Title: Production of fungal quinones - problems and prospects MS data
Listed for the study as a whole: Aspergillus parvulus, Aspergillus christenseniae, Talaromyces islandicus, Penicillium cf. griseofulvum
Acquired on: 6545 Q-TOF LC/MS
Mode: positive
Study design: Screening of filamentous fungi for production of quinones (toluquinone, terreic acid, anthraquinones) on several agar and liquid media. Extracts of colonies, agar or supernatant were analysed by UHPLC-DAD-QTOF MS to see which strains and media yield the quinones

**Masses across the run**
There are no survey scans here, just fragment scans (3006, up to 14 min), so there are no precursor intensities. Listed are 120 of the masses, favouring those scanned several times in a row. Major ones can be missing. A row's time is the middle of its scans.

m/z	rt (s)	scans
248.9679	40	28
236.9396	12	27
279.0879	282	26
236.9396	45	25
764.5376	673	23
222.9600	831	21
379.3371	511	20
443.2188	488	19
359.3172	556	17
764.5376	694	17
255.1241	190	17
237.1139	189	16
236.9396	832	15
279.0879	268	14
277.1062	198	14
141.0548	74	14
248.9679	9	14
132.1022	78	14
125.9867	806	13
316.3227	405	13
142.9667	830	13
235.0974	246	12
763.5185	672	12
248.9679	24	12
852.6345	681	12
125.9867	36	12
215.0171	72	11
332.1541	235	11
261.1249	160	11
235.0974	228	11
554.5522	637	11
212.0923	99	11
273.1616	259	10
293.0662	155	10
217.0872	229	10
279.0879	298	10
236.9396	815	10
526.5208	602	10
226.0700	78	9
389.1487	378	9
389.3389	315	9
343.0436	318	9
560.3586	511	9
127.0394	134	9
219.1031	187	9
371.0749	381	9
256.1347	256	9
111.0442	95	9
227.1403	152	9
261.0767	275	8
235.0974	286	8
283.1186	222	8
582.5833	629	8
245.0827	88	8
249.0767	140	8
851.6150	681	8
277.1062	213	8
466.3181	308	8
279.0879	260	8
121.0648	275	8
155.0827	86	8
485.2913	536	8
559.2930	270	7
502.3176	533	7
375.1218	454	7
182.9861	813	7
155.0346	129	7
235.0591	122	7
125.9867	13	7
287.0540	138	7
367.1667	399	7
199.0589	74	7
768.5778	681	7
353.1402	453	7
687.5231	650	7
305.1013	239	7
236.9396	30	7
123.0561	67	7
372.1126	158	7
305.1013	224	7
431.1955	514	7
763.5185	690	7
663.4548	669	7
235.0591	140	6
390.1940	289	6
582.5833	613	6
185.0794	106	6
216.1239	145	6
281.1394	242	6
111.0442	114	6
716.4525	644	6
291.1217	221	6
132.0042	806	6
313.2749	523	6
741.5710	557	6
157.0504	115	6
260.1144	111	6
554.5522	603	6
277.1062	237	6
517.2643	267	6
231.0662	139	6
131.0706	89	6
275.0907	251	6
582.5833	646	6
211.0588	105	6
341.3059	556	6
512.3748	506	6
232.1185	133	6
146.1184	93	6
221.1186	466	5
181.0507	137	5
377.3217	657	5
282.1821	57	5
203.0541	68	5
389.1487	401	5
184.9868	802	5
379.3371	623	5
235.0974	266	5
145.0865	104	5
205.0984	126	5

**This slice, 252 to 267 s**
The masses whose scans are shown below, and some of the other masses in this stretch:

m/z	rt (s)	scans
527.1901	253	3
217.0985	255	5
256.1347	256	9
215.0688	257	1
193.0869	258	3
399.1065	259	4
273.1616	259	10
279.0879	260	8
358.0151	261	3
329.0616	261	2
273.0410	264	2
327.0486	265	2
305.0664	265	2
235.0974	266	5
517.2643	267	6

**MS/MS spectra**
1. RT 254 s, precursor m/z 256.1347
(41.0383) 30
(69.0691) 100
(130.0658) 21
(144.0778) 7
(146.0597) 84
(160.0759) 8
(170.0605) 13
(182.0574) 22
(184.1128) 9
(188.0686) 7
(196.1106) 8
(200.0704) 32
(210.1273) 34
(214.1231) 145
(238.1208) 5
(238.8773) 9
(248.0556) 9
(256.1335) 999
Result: Composition C16H18NO2+; not identified further. (p = 0.99)

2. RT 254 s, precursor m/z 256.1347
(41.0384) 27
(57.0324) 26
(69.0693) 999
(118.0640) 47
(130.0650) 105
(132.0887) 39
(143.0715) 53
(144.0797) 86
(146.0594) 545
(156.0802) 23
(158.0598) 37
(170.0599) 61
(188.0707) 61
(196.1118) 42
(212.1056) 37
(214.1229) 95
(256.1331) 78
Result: Likely formula C16H17NO2 ([M+H]+, ion C16H18NO2+). (p = 0.84). Likely class: Indoles and derivatives.
Chance of each structure for C16H17NO2 [M+H]+:
3-acetonylidene-7-prenylindolin-2-one, CC(=O)C=C1C(=O)Nc2c(CC=C(C)C)cccc21: 0.08
3-[1-(3-methylbut-2-enyl)indol-3-yl]prop-2-enoic acid, CC(C)=CCn1cc(C=CC(=O)O)c2ccccc21: 0.07
something else: 0.85

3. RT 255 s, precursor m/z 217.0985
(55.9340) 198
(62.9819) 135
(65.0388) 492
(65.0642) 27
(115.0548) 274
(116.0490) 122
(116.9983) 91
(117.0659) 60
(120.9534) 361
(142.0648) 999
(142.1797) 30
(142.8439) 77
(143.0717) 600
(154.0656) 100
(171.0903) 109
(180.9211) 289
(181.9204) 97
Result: Precursor loses C2H5NO2 to 142.0648. Likely formula C12H12N2O2 ([M+H]+, ion C12H13N2O2+). (p = 0.90)

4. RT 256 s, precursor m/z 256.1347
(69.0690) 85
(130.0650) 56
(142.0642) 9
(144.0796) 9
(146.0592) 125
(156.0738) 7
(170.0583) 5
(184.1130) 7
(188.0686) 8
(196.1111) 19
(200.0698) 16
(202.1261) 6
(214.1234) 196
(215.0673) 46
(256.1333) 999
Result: Precursor loses C2H2O to 214.1234. Likely formula C16H17NO2 ([M+H]+, ion C16H18NO2+). (p = 0.82).
Chance of each structure for C16H17NO2 [M+H]+:
3-acetonylidene-7-prenylindolin-2-one, CC(=O)C=C1C(=O)Nc2c(CC=C(C)C)cccc21: 0.08
3-[1-(3-methylbut-2-enyl)indol-3-yl]prop-2-enoic acid, CC(C)=CCn1cc(C=CC(=O)O)c2ccccc21: 0.07
something else: 0.85

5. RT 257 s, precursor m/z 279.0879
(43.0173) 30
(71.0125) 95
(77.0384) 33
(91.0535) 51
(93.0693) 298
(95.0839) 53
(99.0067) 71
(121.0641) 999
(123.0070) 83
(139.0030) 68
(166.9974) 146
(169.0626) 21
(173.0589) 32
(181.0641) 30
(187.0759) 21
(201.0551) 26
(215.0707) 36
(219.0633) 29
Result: Likely formula C14H14O6 ([M+H]+, ion C14H15O6+). (p = 0.83)

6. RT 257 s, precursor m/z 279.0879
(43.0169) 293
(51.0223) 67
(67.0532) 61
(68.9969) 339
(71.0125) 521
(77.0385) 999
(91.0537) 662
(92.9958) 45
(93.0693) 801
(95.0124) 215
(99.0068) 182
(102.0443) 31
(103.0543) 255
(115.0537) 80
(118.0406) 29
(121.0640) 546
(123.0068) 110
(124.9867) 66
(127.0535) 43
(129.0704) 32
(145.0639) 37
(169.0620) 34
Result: Precursor loses C6H8O6 to 103.0543. Likely formula C14H14O6 ([M+H]+, ion C14H15O6+). (p = 0.78)

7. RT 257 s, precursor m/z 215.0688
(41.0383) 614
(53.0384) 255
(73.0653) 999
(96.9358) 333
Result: Likely formula C11H12O3 ([M+Na]+, ion C11H12NaO3+). This ion alone may not settle the call. (p = 0.90)

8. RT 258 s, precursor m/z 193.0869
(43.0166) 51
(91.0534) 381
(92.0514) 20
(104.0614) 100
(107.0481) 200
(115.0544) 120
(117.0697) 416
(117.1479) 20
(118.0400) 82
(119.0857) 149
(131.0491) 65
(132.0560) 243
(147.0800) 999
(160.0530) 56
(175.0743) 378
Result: Appears at about the same time as scan 7, and the two masses fit one molecule, C11H12O3, as [M+Na]+ there and [M+H]+ here. The ion is then C11H13O3+.

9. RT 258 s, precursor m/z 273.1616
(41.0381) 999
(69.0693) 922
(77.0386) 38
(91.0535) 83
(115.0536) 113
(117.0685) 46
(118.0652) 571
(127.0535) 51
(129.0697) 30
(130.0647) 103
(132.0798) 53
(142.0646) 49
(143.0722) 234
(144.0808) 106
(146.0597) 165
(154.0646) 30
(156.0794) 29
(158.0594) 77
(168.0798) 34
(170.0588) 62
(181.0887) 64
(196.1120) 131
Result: Elutes with scan 2, and the two masses fit one molecule, C16H17NO2, as [M+H]+ there and [M+NH4]+ here. So this ion is probably C16H21N2O2+.
Chance of each structure for C16H20N2O2 [M+H]+:
2-amino-3-[1-(3-methylbut-2-enyl)indol-3-yl]propanoic acid, CC(C)=CCn1cc(CC(N)C(=O)O)c2ccccc21: 0.04
R-n-dmat, C=CC(C)(C)n1cc(CC(N)C(=O)O)c2ccccc21: 0.04
CC(C)=CCc1cccc2[nH]cc(CC(N)C(=O)O)c12: 0.04
something else: 0.88

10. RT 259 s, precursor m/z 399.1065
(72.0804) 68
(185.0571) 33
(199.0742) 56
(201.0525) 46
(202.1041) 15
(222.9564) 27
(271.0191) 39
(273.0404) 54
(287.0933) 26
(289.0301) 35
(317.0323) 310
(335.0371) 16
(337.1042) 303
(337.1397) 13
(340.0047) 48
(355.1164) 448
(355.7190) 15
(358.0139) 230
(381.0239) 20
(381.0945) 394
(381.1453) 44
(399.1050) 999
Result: Precursor loses H2O to 381.0945. Tentative composition C19H20NaO8+.

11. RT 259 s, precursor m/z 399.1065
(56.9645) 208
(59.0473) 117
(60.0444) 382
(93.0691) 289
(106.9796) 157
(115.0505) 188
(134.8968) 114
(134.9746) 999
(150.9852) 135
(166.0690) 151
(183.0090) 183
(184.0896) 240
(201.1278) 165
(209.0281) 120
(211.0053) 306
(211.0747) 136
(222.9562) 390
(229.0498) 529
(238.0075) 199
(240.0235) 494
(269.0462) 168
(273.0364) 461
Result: Fragments with one fitting formula: 93.0691 C7H9+, 60.0444 C2H6NO+.

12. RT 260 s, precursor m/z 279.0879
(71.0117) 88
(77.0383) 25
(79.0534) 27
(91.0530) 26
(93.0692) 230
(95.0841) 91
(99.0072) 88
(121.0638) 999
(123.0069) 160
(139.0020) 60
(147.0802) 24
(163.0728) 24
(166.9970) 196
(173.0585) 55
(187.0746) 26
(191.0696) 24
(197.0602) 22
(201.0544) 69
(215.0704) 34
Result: Assigned product ions: 121.0638 C8H9O+, 95.0841 C7H11+, 93.0692 C7H9+. Likely formula C14H14O6 ([M+H]+, ion C14H15O6+). (p = 0.84)

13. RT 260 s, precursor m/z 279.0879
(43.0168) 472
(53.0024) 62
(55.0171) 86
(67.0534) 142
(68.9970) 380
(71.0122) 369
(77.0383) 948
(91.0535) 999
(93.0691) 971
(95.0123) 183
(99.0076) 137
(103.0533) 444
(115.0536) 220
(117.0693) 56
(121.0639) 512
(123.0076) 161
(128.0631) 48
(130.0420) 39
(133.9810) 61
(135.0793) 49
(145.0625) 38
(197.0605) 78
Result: Precursor loses C6H8O6 to 103.0533. Likely formula C14H14O6 ([M+H]+, ion C14H15O6+). (p = 0.77)

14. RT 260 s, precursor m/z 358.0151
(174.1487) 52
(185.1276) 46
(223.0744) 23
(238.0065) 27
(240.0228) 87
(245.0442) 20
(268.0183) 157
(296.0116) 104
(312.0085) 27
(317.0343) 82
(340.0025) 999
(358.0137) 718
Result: Precursor loses H2O to 340.0025. Candidate ion formulas, none certain: C15H13KNO5S+, score 0.14.

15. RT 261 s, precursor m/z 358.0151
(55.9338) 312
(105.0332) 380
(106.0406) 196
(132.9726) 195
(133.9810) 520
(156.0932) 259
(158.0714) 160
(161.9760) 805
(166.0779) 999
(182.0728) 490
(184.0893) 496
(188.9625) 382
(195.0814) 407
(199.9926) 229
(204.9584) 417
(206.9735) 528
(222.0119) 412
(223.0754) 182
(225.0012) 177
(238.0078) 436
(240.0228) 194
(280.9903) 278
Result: Likely calcium adduct ion: CaC13H15O7Cl+. (p = 0.56)

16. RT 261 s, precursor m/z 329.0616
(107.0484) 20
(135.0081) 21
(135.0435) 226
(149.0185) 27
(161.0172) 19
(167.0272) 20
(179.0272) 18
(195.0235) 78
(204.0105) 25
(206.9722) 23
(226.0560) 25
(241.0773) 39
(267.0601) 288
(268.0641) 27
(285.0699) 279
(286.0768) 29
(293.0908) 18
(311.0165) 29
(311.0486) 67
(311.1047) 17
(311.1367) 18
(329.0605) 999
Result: Precursor loses H2O to 311.0486, CO2 to 285.0699.

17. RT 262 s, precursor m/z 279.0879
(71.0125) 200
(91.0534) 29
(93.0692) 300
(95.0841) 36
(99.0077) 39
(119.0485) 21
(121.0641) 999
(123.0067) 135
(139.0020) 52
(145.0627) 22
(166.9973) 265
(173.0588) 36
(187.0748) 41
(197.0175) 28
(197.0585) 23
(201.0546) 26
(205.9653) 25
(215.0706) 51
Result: Likely formula C14H14O6 ([M+H]+, ion C14H15O6+). (p = 0.83)

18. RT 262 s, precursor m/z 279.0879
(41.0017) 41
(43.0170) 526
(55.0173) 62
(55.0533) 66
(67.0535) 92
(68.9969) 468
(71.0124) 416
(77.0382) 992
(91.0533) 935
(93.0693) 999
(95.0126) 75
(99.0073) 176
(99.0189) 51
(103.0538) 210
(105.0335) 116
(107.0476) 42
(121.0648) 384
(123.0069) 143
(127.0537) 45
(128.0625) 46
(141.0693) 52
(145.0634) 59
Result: Precursor loses C6H8O6 to 103.0538. Assigned product ions: 93.0693 C7H9+, 77.0382 C6H5+. Likely formula C14H14O6 ([M+H]+, ion C14H15O6+). (p = 0.77)

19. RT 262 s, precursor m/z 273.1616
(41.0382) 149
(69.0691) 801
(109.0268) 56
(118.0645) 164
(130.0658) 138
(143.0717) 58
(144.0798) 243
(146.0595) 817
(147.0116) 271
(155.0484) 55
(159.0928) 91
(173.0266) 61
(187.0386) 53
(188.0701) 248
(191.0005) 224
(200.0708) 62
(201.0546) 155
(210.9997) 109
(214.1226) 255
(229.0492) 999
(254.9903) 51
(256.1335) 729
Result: Elutes with scan 2, and together they fit one molecule, C16H17NO2, as [M+H]+ there and [M+NH4]+ here. So this ion is probably C16H21N2O2+.

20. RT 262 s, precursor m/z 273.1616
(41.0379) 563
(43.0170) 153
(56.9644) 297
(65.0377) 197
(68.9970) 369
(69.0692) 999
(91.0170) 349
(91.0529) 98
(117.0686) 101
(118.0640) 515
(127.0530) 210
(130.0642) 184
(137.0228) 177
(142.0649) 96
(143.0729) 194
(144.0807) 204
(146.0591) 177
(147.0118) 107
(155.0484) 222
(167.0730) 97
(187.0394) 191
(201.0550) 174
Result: Appears at about the same time as scan 2, and the two masses fit one molecule, C16H17NO2, as [M+H]+ there and [M+NH4]+ here. So this ion is probably C16H21N2O2+.

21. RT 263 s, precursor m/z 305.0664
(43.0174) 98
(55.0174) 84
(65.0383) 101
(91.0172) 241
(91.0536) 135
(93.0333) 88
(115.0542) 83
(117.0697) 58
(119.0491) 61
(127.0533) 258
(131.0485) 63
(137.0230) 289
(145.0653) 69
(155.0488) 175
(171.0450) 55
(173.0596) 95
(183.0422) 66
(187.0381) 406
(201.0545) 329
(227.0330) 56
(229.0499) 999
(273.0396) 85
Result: Fragment formulas: 229.0499 C13H9O4+, 201.0545 C12H9O3+, 187.0381 C11H7O3+. Likely formula C15H12O7 ([M+H]+, ion C15H13O7+). (p = 0.98)

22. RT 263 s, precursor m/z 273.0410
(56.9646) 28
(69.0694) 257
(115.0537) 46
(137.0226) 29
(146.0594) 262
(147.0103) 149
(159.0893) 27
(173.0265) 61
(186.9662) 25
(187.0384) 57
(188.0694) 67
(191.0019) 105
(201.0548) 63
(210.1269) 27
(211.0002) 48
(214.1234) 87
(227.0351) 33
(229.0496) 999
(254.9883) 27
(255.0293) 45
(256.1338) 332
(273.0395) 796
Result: Precursor loses CO2 to 229.0496. Tentative composition C14H9O6+.

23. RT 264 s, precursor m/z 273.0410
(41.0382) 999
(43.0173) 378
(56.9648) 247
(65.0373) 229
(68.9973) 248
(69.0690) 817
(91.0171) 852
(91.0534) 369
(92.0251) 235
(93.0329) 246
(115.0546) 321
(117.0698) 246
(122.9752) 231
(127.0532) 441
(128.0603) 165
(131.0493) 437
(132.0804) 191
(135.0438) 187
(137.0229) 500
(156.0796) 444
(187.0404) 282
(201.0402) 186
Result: Tentative composition C14H9O6+.

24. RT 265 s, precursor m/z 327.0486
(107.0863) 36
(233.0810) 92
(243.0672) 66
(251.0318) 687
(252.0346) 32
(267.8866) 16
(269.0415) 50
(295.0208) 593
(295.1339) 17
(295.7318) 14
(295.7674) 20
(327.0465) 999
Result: Comes out with scan 21, and the two masses fit one molecule, C15H12O7, as [M+H]+ there and [M+Na]+ here. That would make the ion C15H12NaO7+.

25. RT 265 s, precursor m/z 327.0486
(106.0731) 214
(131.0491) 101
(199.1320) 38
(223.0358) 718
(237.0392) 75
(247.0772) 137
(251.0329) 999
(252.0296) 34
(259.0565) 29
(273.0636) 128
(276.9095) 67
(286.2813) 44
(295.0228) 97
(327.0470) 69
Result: Comes out with scan 21, and the two masses fit one molecule, C15H12O7, as [M+H]+ there and [M+Na]+ here. The ion is then C15H12NaO7+.

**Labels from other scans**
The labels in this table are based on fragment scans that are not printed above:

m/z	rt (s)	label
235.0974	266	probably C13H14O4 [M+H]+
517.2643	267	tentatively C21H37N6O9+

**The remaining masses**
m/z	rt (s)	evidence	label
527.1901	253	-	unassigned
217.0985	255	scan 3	probably C12H12N2O2 [M+H]+
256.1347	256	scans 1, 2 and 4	probably C16H17NO2 [M+H]+
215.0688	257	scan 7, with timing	probably [M+Na]+ of the molecule that gives 193.0869 (C11H12O3)
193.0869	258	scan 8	probably C11H12O3 [M+H]+
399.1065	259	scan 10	tentatively C19H20NaO8+
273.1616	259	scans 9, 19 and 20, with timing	probably [M+NH4]+ of the molecule that gives 256.1347 (C16H17NO2)
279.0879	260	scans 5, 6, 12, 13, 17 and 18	probably C14H14O6 [M+H]+
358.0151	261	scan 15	probably a calcium adduct ion
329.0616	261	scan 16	unassigned
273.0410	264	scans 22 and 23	tentatively C14H9O6+
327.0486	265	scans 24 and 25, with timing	probably [M+Na]+ of the molecule that gives 305.0664 (C15H12O7)
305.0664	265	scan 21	probably C15H12O7 [M+H]+

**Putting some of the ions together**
- At 256 s, 2 masses probably come from one molecule, C16H17NO2: 256.1347 [M+H]+ and 273.1616 [M+NH4]+.
- At 258 s, 2 masses probably come from one molecule, C11H12O3: 193.0869 [M+H]+ and 215.0688 [M+Na]+.
- At 265 s, 2 masses probably come from one molecule, C15H12O7: 305.0664 [M+H]+ and 327.0486 [M+Na]+.